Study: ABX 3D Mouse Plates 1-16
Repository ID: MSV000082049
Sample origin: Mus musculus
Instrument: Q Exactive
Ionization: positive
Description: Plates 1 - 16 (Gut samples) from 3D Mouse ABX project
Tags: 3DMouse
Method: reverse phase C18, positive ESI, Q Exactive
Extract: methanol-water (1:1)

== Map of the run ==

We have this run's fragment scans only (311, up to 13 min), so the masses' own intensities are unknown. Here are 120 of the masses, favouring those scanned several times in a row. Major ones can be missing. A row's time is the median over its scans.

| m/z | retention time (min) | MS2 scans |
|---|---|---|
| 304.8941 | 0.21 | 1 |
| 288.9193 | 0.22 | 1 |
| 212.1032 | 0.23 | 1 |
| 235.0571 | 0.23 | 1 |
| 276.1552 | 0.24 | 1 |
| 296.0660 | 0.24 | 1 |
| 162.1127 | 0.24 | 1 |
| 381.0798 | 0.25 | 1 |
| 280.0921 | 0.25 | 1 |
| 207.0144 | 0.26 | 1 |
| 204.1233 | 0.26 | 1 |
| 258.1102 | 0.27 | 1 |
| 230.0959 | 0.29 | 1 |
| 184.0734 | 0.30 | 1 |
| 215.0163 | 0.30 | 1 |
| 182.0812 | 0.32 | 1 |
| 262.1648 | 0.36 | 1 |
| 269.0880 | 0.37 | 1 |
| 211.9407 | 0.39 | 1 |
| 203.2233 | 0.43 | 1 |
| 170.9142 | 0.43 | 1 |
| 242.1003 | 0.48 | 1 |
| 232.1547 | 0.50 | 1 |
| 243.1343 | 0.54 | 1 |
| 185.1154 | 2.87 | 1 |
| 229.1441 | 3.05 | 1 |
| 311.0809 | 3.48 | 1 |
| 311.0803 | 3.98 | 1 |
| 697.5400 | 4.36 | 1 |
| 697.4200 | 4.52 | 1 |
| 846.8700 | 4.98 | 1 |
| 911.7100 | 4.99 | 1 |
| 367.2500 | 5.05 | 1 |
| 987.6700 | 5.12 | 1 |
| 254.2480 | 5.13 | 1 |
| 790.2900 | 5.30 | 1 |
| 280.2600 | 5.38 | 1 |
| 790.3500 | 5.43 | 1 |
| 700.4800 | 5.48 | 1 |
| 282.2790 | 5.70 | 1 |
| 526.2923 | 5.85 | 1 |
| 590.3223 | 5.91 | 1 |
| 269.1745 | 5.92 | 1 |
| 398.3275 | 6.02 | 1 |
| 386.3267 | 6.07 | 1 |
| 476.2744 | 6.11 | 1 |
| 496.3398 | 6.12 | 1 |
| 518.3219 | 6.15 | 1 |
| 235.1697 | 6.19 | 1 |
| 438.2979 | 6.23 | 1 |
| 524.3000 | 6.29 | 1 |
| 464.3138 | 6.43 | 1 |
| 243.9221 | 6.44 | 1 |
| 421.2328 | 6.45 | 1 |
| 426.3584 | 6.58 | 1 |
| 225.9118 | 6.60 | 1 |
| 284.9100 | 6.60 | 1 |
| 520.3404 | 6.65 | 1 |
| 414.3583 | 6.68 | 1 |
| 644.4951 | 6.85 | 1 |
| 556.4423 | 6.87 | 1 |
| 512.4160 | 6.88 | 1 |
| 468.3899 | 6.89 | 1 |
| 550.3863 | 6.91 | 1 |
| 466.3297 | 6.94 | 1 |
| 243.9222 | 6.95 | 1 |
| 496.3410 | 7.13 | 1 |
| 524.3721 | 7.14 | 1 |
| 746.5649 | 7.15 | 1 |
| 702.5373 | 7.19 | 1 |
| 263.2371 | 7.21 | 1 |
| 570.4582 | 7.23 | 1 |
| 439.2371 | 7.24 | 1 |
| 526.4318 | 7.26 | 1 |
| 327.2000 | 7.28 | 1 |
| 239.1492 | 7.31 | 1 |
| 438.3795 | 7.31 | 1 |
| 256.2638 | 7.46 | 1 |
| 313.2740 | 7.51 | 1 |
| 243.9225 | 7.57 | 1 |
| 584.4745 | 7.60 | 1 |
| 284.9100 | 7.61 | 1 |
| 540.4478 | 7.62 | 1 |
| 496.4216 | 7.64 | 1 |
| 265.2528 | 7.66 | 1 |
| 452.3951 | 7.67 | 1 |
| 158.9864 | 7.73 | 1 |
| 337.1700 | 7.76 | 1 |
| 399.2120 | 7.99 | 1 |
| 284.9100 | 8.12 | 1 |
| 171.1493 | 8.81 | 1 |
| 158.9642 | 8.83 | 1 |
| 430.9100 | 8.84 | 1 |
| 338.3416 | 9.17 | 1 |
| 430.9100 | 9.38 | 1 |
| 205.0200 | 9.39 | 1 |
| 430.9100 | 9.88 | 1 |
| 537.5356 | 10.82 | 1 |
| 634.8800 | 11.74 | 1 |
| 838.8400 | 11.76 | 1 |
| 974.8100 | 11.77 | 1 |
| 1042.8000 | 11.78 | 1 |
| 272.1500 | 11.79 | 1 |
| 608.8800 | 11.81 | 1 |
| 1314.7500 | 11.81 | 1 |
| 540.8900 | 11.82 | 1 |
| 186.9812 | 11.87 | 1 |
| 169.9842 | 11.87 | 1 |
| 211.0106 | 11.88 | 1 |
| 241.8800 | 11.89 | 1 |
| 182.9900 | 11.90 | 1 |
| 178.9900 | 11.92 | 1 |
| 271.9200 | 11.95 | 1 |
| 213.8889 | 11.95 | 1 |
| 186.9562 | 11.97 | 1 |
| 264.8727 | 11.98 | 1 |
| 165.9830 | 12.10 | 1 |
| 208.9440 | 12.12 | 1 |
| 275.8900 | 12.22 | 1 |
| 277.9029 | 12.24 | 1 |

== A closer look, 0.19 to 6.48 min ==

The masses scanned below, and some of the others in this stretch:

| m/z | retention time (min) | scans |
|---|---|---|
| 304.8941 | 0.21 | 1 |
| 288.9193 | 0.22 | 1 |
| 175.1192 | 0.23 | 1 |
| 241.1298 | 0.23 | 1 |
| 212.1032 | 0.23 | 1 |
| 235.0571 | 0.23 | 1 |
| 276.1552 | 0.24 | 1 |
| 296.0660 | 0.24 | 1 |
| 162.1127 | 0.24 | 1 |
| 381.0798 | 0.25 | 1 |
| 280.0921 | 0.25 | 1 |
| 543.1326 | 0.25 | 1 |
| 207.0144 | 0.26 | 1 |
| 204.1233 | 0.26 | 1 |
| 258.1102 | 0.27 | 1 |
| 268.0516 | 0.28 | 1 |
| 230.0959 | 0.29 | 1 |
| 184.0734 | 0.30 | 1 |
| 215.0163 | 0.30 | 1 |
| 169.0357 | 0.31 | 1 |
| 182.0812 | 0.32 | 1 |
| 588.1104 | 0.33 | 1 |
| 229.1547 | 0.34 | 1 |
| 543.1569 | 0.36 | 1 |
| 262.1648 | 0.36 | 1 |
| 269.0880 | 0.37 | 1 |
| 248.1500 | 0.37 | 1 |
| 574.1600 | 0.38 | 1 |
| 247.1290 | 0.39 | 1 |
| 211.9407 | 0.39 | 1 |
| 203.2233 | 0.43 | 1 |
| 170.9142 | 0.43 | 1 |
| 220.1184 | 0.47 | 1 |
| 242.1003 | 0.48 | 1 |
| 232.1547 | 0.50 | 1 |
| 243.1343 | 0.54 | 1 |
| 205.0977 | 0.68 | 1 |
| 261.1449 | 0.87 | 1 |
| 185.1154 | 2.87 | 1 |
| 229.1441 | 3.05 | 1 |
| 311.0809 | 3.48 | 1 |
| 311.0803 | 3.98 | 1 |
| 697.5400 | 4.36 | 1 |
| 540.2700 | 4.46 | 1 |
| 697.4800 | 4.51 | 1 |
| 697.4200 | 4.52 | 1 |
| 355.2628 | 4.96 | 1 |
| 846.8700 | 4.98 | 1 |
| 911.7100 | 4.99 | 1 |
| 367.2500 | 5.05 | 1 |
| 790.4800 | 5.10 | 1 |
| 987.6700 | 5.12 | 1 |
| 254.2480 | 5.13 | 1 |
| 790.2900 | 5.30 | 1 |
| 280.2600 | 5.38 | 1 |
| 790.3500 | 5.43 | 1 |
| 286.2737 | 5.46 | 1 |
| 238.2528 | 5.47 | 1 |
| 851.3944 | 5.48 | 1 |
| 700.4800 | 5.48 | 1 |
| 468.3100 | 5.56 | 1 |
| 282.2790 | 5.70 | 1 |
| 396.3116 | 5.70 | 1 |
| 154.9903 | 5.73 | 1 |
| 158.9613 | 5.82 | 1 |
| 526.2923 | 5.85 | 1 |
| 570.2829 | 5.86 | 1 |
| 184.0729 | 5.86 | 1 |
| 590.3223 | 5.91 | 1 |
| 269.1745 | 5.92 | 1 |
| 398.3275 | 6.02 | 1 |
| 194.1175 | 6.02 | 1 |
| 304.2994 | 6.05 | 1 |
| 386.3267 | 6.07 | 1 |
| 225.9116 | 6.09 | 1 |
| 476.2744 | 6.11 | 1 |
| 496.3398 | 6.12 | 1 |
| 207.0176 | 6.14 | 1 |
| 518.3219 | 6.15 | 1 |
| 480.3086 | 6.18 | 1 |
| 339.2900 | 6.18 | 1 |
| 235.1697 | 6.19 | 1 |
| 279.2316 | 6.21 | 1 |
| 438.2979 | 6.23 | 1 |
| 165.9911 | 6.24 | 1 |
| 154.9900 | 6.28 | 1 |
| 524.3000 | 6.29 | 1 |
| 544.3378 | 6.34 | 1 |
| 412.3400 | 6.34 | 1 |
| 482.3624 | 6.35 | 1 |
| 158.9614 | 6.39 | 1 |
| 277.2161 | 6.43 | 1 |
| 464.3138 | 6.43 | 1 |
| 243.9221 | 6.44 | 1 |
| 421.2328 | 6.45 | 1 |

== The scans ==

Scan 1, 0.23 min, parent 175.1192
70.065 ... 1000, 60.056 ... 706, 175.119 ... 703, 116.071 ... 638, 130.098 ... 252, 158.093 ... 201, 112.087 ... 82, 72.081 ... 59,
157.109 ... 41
[M+H]+, C6H14N4O2, N=C(N)NCCCC(N)C(=O)O, Arginine [level 2].
Annotated peaks:
  175.119: C6H15N4O2+ precursor
  158.093: C6H12N3O2+
  157.109: C6H13N4O+
  130.098: C5H12N3O+
  116.071: C5H10NO2+
  112.087: C5H10N3+
  72.081: C4H10N+
  70.065: C4H8N+

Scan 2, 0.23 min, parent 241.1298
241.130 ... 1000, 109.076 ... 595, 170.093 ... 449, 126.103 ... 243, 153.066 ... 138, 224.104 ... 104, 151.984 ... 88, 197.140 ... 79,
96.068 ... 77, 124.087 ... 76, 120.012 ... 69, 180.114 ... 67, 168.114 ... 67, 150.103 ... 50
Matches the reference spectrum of Anserine. Formula C10H16N4O3, ion [M+H]+, structure Cn1cncc1CC(N=C(O)CCN)C(=O)O.
Annotated peaks:
  241.130: C10H17N4O3+ precursor
  224.104: C10H14N3O3+
  197.140: C9H17N4O+
  180.114: C9H14N3O+
  170.093: C7H12N3O2+
  168.114: C8H14N3O+
  153.066: C7H9N2O2+
  150.103: C8H12N3+
  126.103: C6H12N3+
  124.087: C6H10N3+
  109.076: C6H9N2+

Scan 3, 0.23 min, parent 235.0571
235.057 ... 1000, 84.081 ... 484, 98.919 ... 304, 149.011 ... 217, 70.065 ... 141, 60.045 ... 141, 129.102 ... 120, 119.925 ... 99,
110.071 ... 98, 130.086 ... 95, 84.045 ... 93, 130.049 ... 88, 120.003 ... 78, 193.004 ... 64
The ion is C6H13KN4NaO2+. This ion alone may not settle the call. Estimated probability 0.97.
Annotated peaks:
  235.057: C6H13KN4NaO2+ precursor
  149.011: C5H6KN2O+
  129.102: C6H13N2O+
  110.071: C5H8N3+
  84.081: C5H10N+
  84.045: C4H6NO+
  70.065: C4H8N+
  60.045: C2H6NO+

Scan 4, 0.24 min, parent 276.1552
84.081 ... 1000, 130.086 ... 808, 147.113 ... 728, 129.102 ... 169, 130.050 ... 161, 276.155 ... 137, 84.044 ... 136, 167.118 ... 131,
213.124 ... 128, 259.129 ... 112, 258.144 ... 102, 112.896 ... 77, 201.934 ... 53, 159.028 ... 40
Level 2: C11H21N3O5 | [M+H]+ | OC(=O)C(N)CCC(=O)NCCCCC(N)C(=O)O.
Annotated peaks:
  276.155: C11H22N3O5+ precursor
  259.129: C11H19N2O5+
  258.144: C11H20N3O4+
  213.124: C10H17N2O3+
  167.118: C9H15N2O+
  147.113: C6H15N2O2+
  130.086: C6H12NO2+
  130.050: C5H8NO3+
  129.102: C6H13N2O+
  84.081: C5H10N+
  84.044: C4H6NO+

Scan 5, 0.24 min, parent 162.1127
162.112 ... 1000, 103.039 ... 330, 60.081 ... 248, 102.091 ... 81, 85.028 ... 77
The ion is C7H16NO3+. Estimated probability 1.00.
Annotated peaks:
  162.112: C7H16NO3+ precursor
  103.039: C4H7O3+
  102.091: C5H12NO+
  85.028: C4H5O2+
  60.081: C3H10N+

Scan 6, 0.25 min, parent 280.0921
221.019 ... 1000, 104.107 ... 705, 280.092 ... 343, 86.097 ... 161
[M+Na]+ of C8H20NO6P: Glycero-3-phosphocholine, C[N+](C)(C)CCOP(=O)([O-])OCC(O)CO. Estimated probability 0.98.
Ranked candidates for C8H20NO6P [M+Na]+:
  0.98 Glycero-3-phosphocholine, C[N+](C)(C)CCOP(=O)([O-])OCC(O)CO
  0.02 other
Annotated peaks:
  280.092: C8H20NNaO6P+ precursor
  221.019: C5H11NaO6P+
  104.107: C5H14NO+ choline
  86.097: C5H12N+

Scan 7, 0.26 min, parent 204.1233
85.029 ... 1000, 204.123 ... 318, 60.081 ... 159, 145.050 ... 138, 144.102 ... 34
The ion is C9H18NO4+. Estimated probability 1.00.
Annotated peaks:
  204.123: C9H18NO4+ precursor
  145.050: C6H9O4+
  85.029: C4H5O2+
  60.081: C3H10N+

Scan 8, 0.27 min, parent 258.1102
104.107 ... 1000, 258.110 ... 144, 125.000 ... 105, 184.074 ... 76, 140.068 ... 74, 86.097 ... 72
Elutes with scan 6, and the two masses fit one molecule, C8H20NO6P, as [M+Na]+ there and [M+H]+ here. From this scan alone: Level 2: Glycero-3-phosphocholine | C8H21NO6P | [M]+ | C[N+](C)(C)CCOP(=O)(O)OCC(O)CO.
Annotated peaks:
  258.110: C8H21NO6P+ precursor
  184.074: C5H15NO4P+
  125.000: C2H6O4P+
  104.107: C5H14NO+
  86.097: C5H12N+

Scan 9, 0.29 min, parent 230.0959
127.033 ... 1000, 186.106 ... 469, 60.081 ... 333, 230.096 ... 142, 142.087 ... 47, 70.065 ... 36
[M+H]+ of Ergothioneine (C9H15N3O2S); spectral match. C(=O)([O-])C(Cc1c[nH]c(=S)[nH]1)[N+](C)(C)C Stereochemistry is not determined.
Annotated peaks:
  230.096: C9H16N3O2S+ precursor
  186.106: C8H16N3S+
  127.033: C5H7N2S+
  60.081: C3H10N+ protonated trimethylamine

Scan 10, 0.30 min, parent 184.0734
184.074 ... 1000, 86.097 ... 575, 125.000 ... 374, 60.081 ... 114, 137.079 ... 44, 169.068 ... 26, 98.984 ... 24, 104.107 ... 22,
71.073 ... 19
The ion is C5H15NO4P+. Estimated probability 1.00.
Ranked candidates for C5H14NO4P [M]+:
  0.48 Phosphocholine, C[N+](C)(C)CCOP(=O)([O-])O
  0.52 other
Annotated peaks:
  184.074: C5H15NO4P+ precursor
  125.000: C2H6O4P+
  98.984: H4O4P+
  86.097: C5H12N+
  60.081: C3H10N+

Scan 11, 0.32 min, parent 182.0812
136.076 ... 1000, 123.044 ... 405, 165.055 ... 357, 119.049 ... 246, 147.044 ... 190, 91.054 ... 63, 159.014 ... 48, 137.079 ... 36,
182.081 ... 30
C9H11NO3, seen as [M+H]+. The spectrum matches Tyrosine, NC(Cc1ccc(O)cc1)C(=O)O (MSI level 2).
Annotated peaks:
  182.081: C9H12NO3+ precursor
  165.055: C9H9O3+
  147.044: C9H7O2+
  136.076: C8H10NO+
  123.044: C7H7O2+
  119.049: C8H7O+
  91.054: C7H7+

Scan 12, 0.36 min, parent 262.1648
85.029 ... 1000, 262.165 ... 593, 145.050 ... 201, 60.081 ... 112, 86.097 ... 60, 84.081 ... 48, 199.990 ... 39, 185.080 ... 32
Level 3: CAR 5:0;O | C12H23NO5 | [M+H]+.
Annotated peaks:
  262.165: C12H24NO5+ precursor
  145.050: C6H9O4+
  86.097: C5H12N+
  85.029: C4H5O2+
  84.081: C5H10N+
  60.081: C3H10N+

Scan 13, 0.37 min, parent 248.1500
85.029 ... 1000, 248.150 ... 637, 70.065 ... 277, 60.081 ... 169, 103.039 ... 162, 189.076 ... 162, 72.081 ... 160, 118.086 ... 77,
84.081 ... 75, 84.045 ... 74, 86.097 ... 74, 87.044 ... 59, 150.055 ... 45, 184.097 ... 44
CAR 4:0;O, C11H21NO5, [M+H]+; acylcarnitine by its class-specific fragments.
Annotated peaks:
  248.150: C11H22NO5+ precursor
  189.076: C8H13O5+
  184.097: C9H14NO3+
  150.055: C8H8NO2+
  118.086: C5H12NO2+
  103.039: C4H7O3+
  87.044: C4H7O2+
  86.097: C5H12N+
  85.029: C4H5O2+
  84.081: C5H10N+
  84.045: C4H6NO+
  72.081: C4H10N+
  70.065: C4H8N+
  60.081: C3H10N+

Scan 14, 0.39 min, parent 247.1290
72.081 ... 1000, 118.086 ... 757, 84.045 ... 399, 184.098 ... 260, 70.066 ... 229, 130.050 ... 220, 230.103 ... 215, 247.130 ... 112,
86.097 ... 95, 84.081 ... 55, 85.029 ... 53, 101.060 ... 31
Likely formula C10H18N2O5 ([M+H]+, ion C10H19N2O5+). Estimated probability 0.98.
Ranked candidates for C10H18N2O5 [M+H]+:
  0.47 gamma-glutamylvaline, CC(C)C(NC(=O)CCC(N)C(=O)O)C(=O)O
  0.06 H-glu-val-oh, CC(C)C(NC(=O)C(N)CCC(=O)O)C(=O)O
  0.05 2-amino-5-[[(1S)-1-carboxybutyl]amino]-5-oxopentanoic acid, CCCC(NC(=O)CCC(N)C(=O)O)C(=O)O
  0.42 other
Annotated peaks:
  247.130: C10H19N2O5+ precursor
  230.103: C10H16NO5+
  184.098: C9H14NO3+
  130.050: C5H8NO3+
  118.086: C5H12NO2+
  86.097: C5H12N+
  85.029: C4H5O2+
  84.081: C5H10N+
  84.045: C4H6NO+
  72.081: C4H10N+
  70.066: C4H8N+

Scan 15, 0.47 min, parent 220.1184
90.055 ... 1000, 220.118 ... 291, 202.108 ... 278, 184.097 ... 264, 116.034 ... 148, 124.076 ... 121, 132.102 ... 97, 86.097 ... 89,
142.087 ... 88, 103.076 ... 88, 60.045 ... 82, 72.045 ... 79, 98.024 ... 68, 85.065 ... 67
[M+H]+ of pantothenic acid (C9H17NO5); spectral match. CC(C)(CO)C(O)C(=O)NCCC(=O)O.
Annotated peaks:
  220.118: C9H18NO5+ precursor
  202.108: C9H16NO4+
  184.097: C9H14NO3+
  142.087: C7H12NO2+
  124.076: C7H10NO+
  116.034: C4H6NO3+
  103.076: C5H11O2+
  98.024: C4H4NO2+
  90.055: C3H8NO2+
  86.097: C5H12N+
  85.065: C5H9O+
  72.045: C3H6NO+

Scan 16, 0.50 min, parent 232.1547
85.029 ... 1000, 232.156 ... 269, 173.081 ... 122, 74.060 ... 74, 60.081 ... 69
Level 3: CAR 4:0 | C11H21NO4 | [M+H]+.
Annotated peaks:
  232.156: C11H22NO4+ precursor
  173.081: C8H13O4+
  85.029: C4H5O2+
  74.060: C3H8NO+
  60.081: C3H10N+

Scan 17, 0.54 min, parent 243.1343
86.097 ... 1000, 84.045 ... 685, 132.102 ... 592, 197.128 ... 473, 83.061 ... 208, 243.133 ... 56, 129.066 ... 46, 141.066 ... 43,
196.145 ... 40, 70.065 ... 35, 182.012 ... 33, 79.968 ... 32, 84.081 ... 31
The ion is C11H19N2O4+. Estimated probability 1.00.
Annotated peaks:
  243.133: C11H19N2O4+ precursor
  197.128: C10H17N2O2+
  141.066: C6H9N2O2+
  132.102: C6H14NO2+
  129.066: C5H9N2O2+
  86.097: C5H12N+
  84.045: C4H6NO+
  83.061: C4H7N2+

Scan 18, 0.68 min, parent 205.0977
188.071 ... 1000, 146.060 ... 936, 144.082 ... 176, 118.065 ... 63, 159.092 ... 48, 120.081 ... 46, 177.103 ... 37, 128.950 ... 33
Neutral formula C11H12N2O2 ([M+H]+); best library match Tryptophan, SMILES NC(Cc1c[nH]c2ccccc12)C(=O)O. Ambiguous: O=C(O)CNCc1c[nH]c2ccccc12 fits too.
Annotated peaks:
  188.071: C11H10NO2+
  159.092: C10H11N2+
  146.060: C9H8NO+
  144.082: C10H10N+
  118.065: C8H8N+

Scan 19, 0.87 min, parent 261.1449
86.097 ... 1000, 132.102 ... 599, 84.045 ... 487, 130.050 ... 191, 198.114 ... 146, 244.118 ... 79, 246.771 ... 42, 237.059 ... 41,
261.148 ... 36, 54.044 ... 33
Neutral formula C11H20N2O5 ([M+H]+); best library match gamma-Glutamylleucine, SMILES CC(C)CC(NC(=O)CCC(N)C(=O)O)C(=O)O. A positional isomer or stereoisomer could give the same spectrum.
Annotated peaks:
  261.148: C11H21N2O5+ precursor
  244.118: C11H18NO5+
  198.114: C10H16NO3+
  132.102: C6H14NO2+
  130.050: C5H8NO3+
  86.097: C5H12N+
  84.045: C4H6NO+

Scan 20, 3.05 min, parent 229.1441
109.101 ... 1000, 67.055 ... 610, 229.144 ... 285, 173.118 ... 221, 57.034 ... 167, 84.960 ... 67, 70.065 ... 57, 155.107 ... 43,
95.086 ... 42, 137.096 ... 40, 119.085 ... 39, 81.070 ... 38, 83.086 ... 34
Likely formula C12H20O4 ([M+H]+, ion C12H21O4+). Estimated probability 0.98.
Annotated peaks:
  229.144: C12H21O4+ precursor
  173.118: C9H17O3+
  155.107: C9H15O2+
  109.101: C8H13+
  95.086: C7H11+
  67.055: C5H7+
  57.034: C3H5O+

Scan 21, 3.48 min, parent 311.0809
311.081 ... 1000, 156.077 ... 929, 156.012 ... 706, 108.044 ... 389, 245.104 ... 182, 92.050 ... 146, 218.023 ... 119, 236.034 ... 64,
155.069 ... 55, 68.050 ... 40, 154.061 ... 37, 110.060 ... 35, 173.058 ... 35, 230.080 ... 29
Sulfadimethoxine, C12H14N4O4S, [M+H]+, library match (level 2). SMILES COc1cc(NS(=O)(=O)c2ccc(N)cc2)nc(OC)n1 The spectrum does not separate it from Sulfadoxine (COc1ncnc(NS(=O)(=O)c2ccc(N)cc2)c1OC).
Annotated peaks:
  311.081: C12H15N4O4S+ precursor
  245.104: C12H13N4O2+
  218.023: C6H8N3O4S+
  156.077: C6H10N3O2+
  156.012: C6H6NO2S+
  154.061: C6H8N3O2+
  110.060: C6H8NO+
  108.044: C6H6NO+
  92.050: C6H6N+

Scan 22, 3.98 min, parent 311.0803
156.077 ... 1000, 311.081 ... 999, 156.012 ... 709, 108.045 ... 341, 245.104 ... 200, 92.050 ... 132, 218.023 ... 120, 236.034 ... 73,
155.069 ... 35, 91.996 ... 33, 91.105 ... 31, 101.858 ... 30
Sulfadimethoxine, C12H14N4O4S, [M+H]+, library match (level 2). SMILES COc1cc(NS(=O)(=O)c2ccc(N)cc2)nc(OC)n1 Ambiguous: Sulfadoxine (COc1ncnc(NS(=O)(=O)c2ccc(N)cc2)c1OC) fits too.
Annotated peaks:
  311.081: C12H15N4O4S+ precursor
  245.104: C12H13N4O2+
  218.023: C6H8N3O4S+
  156.077: C6H10N3O2+
  156.012: C6H6NO2S+
  108.045: C6H6NO+
  92.050: C6H6N+

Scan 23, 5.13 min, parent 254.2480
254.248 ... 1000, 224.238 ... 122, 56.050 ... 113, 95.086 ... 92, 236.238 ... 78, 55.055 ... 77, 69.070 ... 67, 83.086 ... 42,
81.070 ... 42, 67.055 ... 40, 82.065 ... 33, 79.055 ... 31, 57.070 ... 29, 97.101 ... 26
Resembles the [M+H-H2O]+ spectrum of SPB 18:1;O2 (m/z 282.2791); the precursor differs by -C2H4. Ion formula C16H32NO+. The scaffold is a hypothesis.
Annotated peaks:
  254.248: C16H32NO+ precursor
  236.238: C16H30N+
  224.238: C15H30N+
  97.101: C7H13+
  95.086: C7H11+
  83.086: C6H11+
  82.065: C5H8N+
  81.070: C6H9+
  79.055: C6H7+
  69.070: C5H9+
  67.055: C5H7+
  57.070: C4H9+
  56.050: C3H6N+
  55.055: C4H7+

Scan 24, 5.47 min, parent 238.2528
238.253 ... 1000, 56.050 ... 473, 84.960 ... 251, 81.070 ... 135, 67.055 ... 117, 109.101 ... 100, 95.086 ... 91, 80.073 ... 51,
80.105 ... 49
The ion is C16H32N+. Estimated probability 0.99.
Annotated peaks:
  238.253: C16H32N+ precursor
  109.101: C8H13+
  95.086: C7H11+
  81.070: C6H9+
  67.055: C5H7+
  56.050: C3H6N+

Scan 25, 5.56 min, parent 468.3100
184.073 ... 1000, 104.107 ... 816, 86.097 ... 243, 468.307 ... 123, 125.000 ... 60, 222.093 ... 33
[M+H]+ of LPC 14:0, C22H46NO7P (rule-based lipid annotation).
Annotated peaks:
  468.307: C22H47NO7P+ precursor
  184.073: C5H15NO4P+
  125.000: C2H6O4P+
  104.107: C5H14NO+
  86.097: C5H12N+

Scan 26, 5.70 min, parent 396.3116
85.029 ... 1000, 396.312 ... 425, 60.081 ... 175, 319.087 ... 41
The ion is C23H42NO4+. Estimated probability 0.99.
Annotated peaks:
  396.312: C23H42NO4+ precursor
  85.029: C4H5O2+
  60.081: C3H10N+

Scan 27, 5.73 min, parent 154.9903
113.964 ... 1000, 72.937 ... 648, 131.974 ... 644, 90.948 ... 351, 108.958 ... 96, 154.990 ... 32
Reads as inorganic or metal-containing ion. Estimated probability 0.80.

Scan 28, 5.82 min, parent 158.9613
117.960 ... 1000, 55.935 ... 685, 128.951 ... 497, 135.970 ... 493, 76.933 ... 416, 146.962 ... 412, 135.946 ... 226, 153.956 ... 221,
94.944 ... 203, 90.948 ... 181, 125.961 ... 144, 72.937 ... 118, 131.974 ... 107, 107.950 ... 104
Reads as salt cluster ion. Estimated probability 0.80.

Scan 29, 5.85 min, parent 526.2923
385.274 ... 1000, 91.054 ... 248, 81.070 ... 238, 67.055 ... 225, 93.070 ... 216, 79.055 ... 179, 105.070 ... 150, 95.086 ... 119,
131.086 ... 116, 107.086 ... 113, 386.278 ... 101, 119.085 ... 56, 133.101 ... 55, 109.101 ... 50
Lipid: LPE 22:6 (C27H44NO7P, [M+H]+).
Annotated peaks:
  385.274: C25H37O3+
  133.101: C10H13+
  131.086: C10H11+
  119.085: C9H11+
  109.101: C8H13+
  107.086: C8H11+
  105.070: C8H9+
  95.086: C7H11+
  93.070: C7H9+
  91.054: C7H7+
  81.070: C6H9+
  79.055: C6H7+
  67.055: C5H7+

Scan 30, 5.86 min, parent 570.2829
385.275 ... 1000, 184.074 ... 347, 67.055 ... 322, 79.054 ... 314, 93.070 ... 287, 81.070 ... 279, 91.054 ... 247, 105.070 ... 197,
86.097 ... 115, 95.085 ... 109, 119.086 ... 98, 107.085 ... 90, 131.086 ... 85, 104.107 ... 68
Probably LPS 22:6, C28H44NO9P, as [M+H]+. Estimated probability 0.84.
Annotated peaks:
  385.275: C25H37O3+
  184.074: C5H15NO4P+
  131.086: C10H11+
  119.086: C9H11+
  107.085: C8H11+
  105.070: C8H9+
  104.107: C5H14NO+
  95.085: C7H11+
  93.070: C7H9+
  91.054: C7H7+
  86.097: C5H12N+
  81.070: C6H9+
  79.054: C6H7+
  67.055: C5H7+

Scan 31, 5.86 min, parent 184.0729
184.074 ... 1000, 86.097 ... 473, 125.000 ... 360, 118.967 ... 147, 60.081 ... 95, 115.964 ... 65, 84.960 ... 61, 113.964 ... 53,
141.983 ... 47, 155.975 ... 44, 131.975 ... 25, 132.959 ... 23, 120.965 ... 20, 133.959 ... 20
The ion is C5H15NO4P+. Possibly formed in the source. Estimated probability 1.00.
Annotated peaks:
  184.074: C5H15NO4P+ precursor
  125.000: C2H6O4P+
  86.097: C5H12N+
  60.081: C3H10N+

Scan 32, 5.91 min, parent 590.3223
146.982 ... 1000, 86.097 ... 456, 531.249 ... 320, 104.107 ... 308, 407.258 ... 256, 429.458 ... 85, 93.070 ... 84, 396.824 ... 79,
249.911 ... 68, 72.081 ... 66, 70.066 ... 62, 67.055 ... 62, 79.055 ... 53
A weak lead: LPC 22:6, C30H50NO7P, [M+Na]+. Estimated probability 0.60.
Annotated peaks:
  531.249: C27H41NaO7P+
  146.982: C2H5NaO4P+
  104.107: C5H14NO+
  93.070: C7H9+
  86.097: C5H12N+
  79.055: C6H7+
  72.081: C4H10N+
  70.066: C4H8N+
  67.055: C5H7+

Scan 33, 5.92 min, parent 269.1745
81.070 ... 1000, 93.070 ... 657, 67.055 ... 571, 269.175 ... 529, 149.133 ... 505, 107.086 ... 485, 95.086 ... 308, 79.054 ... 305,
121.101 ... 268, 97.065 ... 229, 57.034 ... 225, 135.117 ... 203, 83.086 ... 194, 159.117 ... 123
The ion is C15H25O4+. Estimated probability 1.00.
Annotated peaks:
  269.175: C15H25O4+ precursor
  159.117: C12H15+
  149.133: C11H17+
  135.117: C10H15+
  121.101: C9H13+
  107.086: C8H11+
  97.065: C6H9O+
  95.086: C7H11+
  93.070: C7H9+
  83.086: C6H11+
  81.070: C6H9+
  79.054: C6H7+
  67.055: C5H7+
  57.034: C3H5O+

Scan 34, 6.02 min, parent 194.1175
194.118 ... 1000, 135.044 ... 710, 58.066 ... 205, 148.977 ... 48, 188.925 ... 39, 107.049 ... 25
Tentatively (4-carboxyphenyl)methyl-trimethylazanium, C[N+](C)(C)Cc1ccc(C(=O)O)cc1 (C11H16NO2, [M]+). Estimated probability 0.58.
Ranked candidates for C11H16NO2 [M]+:
  0.58 (4-carboxyphenyl)methyl-trimethylazanium, C[N+](C)(C)Cc1ccc(C(=O)O)cc1
  0.06 (3-carboxyphenyl)methyl-trimethylazanium, C[N+](C)(C)Cc1cccc(C(=O)O)c1
  0.36 other
Annotated peaks:
  194.118: C11H16NO2+ precursor
  135.044: C8H7O2+
  58.066: C3H8N+

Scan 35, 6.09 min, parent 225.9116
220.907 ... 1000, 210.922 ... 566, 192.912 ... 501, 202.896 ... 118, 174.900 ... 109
Reads as inorganic or metal-containing ion. Estimated probability 0.80.

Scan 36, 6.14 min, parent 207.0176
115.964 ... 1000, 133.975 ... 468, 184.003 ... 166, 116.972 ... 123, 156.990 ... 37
Reads as inorganic or metal-containing ion. Estimated probability 0.80.

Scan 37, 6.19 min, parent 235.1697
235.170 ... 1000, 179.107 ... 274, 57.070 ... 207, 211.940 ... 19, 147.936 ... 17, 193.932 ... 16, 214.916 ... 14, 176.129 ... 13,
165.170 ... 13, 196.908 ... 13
Tentatively 3,5-Ditert-butyl-4-hydroxybenzaldehyde, CC(C)(C)c1cc(C=O)cc(C(C)(C)C)c1O (C15H22O2, [M+H]+). Estimated probability 0.68.
Ranked candidates for C15H22O2 [M+H]+:
  0.68 3,5-Ditert-butyl-4-hydroxybenzaldehyde, CC(C)(C)c1cc(C=O)cc(C(C)(C)C)c1O
  0.19 3,5-Di-tert-butylsalicylaldehyde, CC(C)(C)c1cc(C=O)c(O)c(C(C)(C)C)c1
  0.03 3,5-Di-tert-butylbenzoic acid, CC(C)(C)c1cc(C(=O)O)cc(C(C)(C)C)c1
  0.10 other
Annotated peaks:
  235.170: C15H23O2+ precursor
  179.107: C11H15O2+
  57.070: C4H9+

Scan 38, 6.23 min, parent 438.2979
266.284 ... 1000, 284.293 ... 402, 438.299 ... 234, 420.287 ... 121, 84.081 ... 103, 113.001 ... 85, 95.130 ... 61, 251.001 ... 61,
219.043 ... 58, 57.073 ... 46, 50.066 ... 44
Probably LPE O-16:1, C21H44NO6P, as [M+H]+. Estimated probability 0.90.
Annotated peaks:
  438.299: C21H45NO6P+ precursor
  420.287: C21H43NO5P+
  266.284: C18H36N+
  219.043: C8H12O5P+
  113.001: CH6O4P+
  84.081: C5H10N+

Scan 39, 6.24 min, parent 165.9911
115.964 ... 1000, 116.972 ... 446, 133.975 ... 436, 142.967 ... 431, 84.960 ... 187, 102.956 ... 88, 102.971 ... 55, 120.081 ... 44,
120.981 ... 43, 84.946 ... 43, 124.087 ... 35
Reads as inorganic or metal-containing ion. Estimated probability 0.80.

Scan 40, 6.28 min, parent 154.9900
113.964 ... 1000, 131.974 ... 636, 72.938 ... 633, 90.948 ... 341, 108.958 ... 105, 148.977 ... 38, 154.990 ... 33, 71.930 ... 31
Reads as inorganic or metal-containing ion. Estimated probability 0.80.

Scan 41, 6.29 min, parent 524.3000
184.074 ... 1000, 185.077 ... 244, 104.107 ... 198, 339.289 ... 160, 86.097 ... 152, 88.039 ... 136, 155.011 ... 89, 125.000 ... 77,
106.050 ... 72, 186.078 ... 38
A weak lead: PC 16:1;O, C24H46NO9P, [M+H]+. Estimated probability 0.67.
Annotated peaks:
  339.289: C21H39O3+
  184.074: C5H15NO4P+
  155.011: C3H8O5P+
  125.000: C2H6O4P+
  106.050: C3H8NO3+
  104.107: C5H14NO+
  88.039: C3H6NO2+
  86.097: C5H12N+

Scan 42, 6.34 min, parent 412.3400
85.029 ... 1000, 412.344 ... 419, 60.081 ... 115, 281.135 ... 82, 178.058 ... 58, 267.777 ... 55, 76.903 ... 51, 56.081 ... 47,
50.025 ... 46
Ion formula probably C24H46NO4+. This scan alone may not settle the call. Estimated probability 0.89.
Annotated peaks:
  412.344: C24H46NO4+ precursor
  85.029: C4H5O2+
  60.081: C3H10N+

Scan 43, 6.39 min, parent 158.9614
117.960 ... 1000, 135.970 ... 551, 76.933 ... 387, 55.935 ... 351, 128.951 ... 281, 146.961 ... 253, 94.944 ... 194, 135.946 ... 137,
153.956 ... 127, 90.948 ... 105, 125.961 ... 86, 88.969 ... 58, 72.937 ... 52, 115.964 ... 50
Reads as salt cluster ion. Estimated probability 0.80.

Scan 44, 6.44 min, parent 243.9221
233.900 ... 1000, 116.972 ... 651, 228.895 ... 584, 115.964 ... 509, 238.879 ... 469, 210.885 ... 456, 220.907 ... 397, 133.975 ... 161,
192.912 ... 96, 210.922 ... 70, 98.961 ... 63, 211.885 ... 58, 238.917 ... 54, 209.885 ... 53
Reads as inorganic or metal-containing ion. Estimated probability 0.80.

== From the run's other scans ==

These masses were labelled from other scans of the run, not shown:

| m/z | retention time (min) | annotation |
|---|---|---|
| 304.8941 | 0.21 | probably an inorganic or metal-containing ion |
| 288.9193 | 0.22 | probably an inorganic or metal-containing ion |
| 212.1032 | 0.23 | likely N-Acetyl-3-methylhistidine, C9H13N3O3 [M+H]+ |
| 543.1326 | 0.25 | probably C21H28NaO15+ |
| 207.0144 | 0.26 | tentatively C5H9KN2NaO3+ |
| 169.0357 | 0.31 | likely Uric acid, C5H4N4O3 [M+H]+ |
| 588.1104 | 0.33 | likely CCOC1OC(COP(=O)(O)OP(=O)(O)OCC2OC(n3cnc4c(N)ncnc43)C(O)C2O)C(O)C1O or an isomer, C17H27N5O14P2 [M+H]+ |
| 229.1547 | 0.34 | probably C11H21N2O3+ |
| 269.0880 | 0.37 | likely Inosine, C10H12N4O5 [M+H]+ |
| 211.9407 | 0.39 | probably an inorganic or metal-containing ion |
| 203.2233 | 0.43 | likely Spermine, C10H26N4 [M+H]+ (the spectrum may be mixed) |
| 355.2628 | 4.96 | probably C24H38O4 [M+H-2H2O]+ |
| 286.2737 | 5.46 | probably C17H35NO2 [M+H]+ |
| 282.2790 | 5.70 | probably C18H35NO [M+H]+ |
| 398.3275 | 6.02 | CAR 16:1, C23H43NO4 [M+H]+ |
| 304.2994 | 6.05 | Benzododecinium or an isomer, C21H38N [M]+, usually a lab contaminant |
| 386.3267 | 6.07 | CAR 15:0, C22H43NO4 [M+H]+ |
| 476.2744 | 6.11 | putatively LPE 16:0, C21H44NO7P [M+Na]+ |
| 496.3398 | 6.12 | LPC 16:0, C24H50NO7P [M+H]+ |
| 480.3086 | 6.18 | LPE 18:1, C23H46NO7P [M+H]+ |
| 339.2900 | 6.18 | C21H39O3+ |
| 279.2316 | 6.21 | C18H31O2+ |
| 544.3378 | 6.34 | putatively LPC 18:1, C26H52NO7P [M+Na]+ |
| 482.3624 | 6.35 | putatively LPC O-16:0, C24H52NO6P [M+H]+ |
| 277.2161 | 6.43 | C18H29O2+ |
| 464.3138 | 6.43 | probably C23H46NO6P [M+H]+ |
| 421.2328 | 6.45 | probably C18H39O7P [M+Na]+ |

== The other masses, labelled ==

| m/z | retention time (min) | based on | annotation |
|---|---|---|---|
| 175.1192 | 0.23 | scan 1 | putatively Arginine, C6H14N4O2 [M+H]+ |
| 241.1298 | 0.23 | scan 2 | putatively Anserine, C10H16N4O3 [M+H]+ |
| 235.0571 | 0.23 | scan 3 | probably C6H13KN4NaO2+ |
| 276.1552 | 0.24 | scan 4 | putatively NC(CCCCNC(=O)CCC(N)C(=O)O)C(=O)O, C11H21N3O5 [M+H]+ |
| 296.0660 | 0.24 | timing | probably [M+K]+ of the molecule that gives 280.0921 (Glycero-3-phosphocholine) |
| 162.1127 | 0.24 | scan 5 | C7H16NO3+ |
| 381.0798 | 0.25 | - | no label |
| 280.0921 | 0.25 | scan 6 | Glycero-3-phosphocholine, C8H20NO6P [M+Na]+ |
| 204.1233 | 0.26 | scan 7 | C9H18NO4+ |
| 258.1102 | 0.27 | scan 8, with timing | putatively Glycero-3-phosphocholine, C8H21NO6P [M]+, though it may just be [M+H]+ of the molecule that gives 280.0921 (Glycero-3-phosphocholine) |
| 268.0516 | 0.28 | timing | probably [M+K]+ of the molecule that gives 230.0959 (putatively Ergothioneine) |
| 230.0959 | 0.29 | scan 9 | putatively Ergothioneine, C9H15N3O2S [M+H]+ |
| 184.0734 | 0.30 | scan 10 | C5H15NO4P+ |
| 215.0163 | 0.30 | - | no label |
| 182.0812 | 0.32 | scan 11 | putatively Tyrosine, C9H11NO3 [M+H]+ |
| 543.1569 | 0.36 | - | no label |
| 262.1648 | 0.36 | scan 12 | CAR 5:0;O, C12H23NO5 [M+H]+ |
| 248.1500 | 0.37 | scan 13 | CAR 4:0;O, C11H21NO5 [M+H]+ |
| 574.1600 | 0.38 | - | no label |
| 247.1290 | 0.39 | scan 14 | probably C10H18N2O5 [M+H]+ |
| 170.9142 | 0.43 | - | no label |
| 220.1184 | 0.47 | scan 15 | putatively pantothenic acid, C9H17NO5 [M+H]+ |
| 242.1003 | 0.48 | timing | probably [M+Na]+ of the molecule that gives 220.1184 (putatively pantothenic acid) |
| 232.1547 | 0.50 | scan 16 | CAR 4:0, C11H21NO4 [M+H]+ |
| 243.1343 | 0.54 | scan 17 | C11H19N2O4+ |
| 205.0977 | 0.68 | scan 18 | putatively Tryptophan or an isomer, C11H12N2O2 [M+H]+ |
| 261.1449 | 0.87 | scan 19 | putatively gamma-Glutamylleucine or an isomer, C11H20N2O5 [M+H]+ |
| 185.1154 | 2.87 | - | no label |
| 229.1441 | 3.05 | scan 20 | probably C12H20O4 [M+H]+ |
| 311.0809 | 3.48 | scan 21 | putatively Sulfadimethoxine or an isomer, C12H14N4O4S [M+H]+, often an added standard |
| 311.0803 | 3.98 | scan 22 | putatively Sulfadimethoxine or an isomer, C12H14N4O4S [M+H]+, often an added standard |
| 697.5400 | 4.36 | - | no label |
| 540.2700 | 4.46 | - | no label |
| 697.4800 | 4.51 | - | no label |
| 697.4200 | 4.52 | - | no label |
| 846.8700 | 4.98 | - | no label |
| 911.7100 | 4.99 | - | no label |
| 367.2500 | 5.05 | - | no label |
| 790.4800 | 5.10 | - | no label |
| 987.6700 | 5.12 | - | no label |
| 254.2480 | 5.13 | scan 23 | C16H32NO+ |
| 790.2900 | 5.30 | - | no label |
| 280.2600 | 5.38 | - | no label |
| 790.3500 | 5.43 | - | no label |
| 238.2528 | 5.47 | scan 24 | C16H32N+ |
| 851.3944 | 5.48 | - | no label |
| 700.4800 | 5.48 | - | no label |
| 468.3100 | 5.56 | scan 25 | LPC 14:0, C22H46NO7P [M+H]+ |
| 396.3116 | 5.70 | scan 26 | C23H42NO4+ |
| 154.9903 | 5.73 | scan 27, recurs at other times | probably an inorganic or metal-containing ion (perhaps background, or a peak's tail) |
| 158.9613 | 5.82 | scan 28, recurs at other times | probably a salt cluster ion (perhaps background, or a peak's tail) |
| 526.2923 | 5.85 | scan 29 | LPE 22:6, C27H44NO7P [M+H]+ |
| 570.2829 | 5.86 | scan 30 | likely LPS 22:6, C28H44NO9P [M+H]+ |
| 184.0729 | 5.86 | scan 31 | C5H15NO4P+ |
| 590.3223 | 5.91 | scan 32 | tentatively LPC 22:6, C30H50NO7P [M+Na]+ |
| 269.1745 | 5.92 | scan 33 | C15H25O4+ |
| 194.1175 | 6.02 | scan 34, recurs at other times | tentatively (4-carboxyphenyl)methyl-trimethylazanium, C11H16NO2 [M]+, usually a lab contaminant (perhaps background, or a peak's tail) |
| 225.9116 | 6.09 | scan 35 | probably an inorganic or metal-containing ion |
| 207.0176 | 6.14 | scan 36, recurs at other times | probably an inorganic or metal-containing ion (perhaps background, or a peak's tail) |
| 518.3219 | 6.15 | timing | probably [M+Na]+ of the molecule that gives 496.3398 (LPC 16:0) |
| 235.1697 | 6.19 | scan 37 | tentatively 3,5-Ditert-butyl-4-hydroxybenzaldehyde, C15H22O2 [M+H]+, usually a lab contaminant |
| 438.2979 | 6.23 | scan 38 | likely LPE O-16:1, C21H44NO6P [M+H]+ |
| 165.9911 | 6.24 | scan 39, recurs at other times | probably an inorganic or metal-containing ion (perhaps background, or a peak's tail) |
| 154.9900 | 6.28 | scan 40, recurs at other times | probably an inorganic or metal-containing ion (perhaps background, or a peak's tail) |
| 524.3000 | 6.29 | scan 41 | tentatively PC 16:1;O, C24H46NO9P [M+H]+ |
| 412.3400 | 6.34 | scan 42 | tentatively C24H46NO4+ |
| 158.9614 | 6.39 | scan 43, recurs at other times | probably a salt cluster ion (perhaps background, or a peak's tail) |
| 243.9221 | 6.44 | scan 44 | probably an inorganic or metal-containing ion |

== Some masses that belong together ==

- At 0.25 min, 2 masses probably come from one molecule, Glycero-3-phosphocholine (C8H20NO6P): 280.0921 [M+Na]+ and 296.0660 [M+K]+.
- At 0.29 min, 2 masses probably come from one molecule, putatively Ergothioneine (C9H15N3O2S): 230.0959 [M+H]+ and 268.0516 [M+K]+.
- At 0.47 min, 2 masses probably come from one molecule, putatively pantothenic acid (C9H17NO5): 220.1184 [M+H]+ and 242.1003 [M+Na]+.
- At 6.12 min, 2 masses probably come from one molecule, LPC 16:0 (C24H50NO7P): 496.3398 [M+H]+ and 518.3219 [M+Na]+.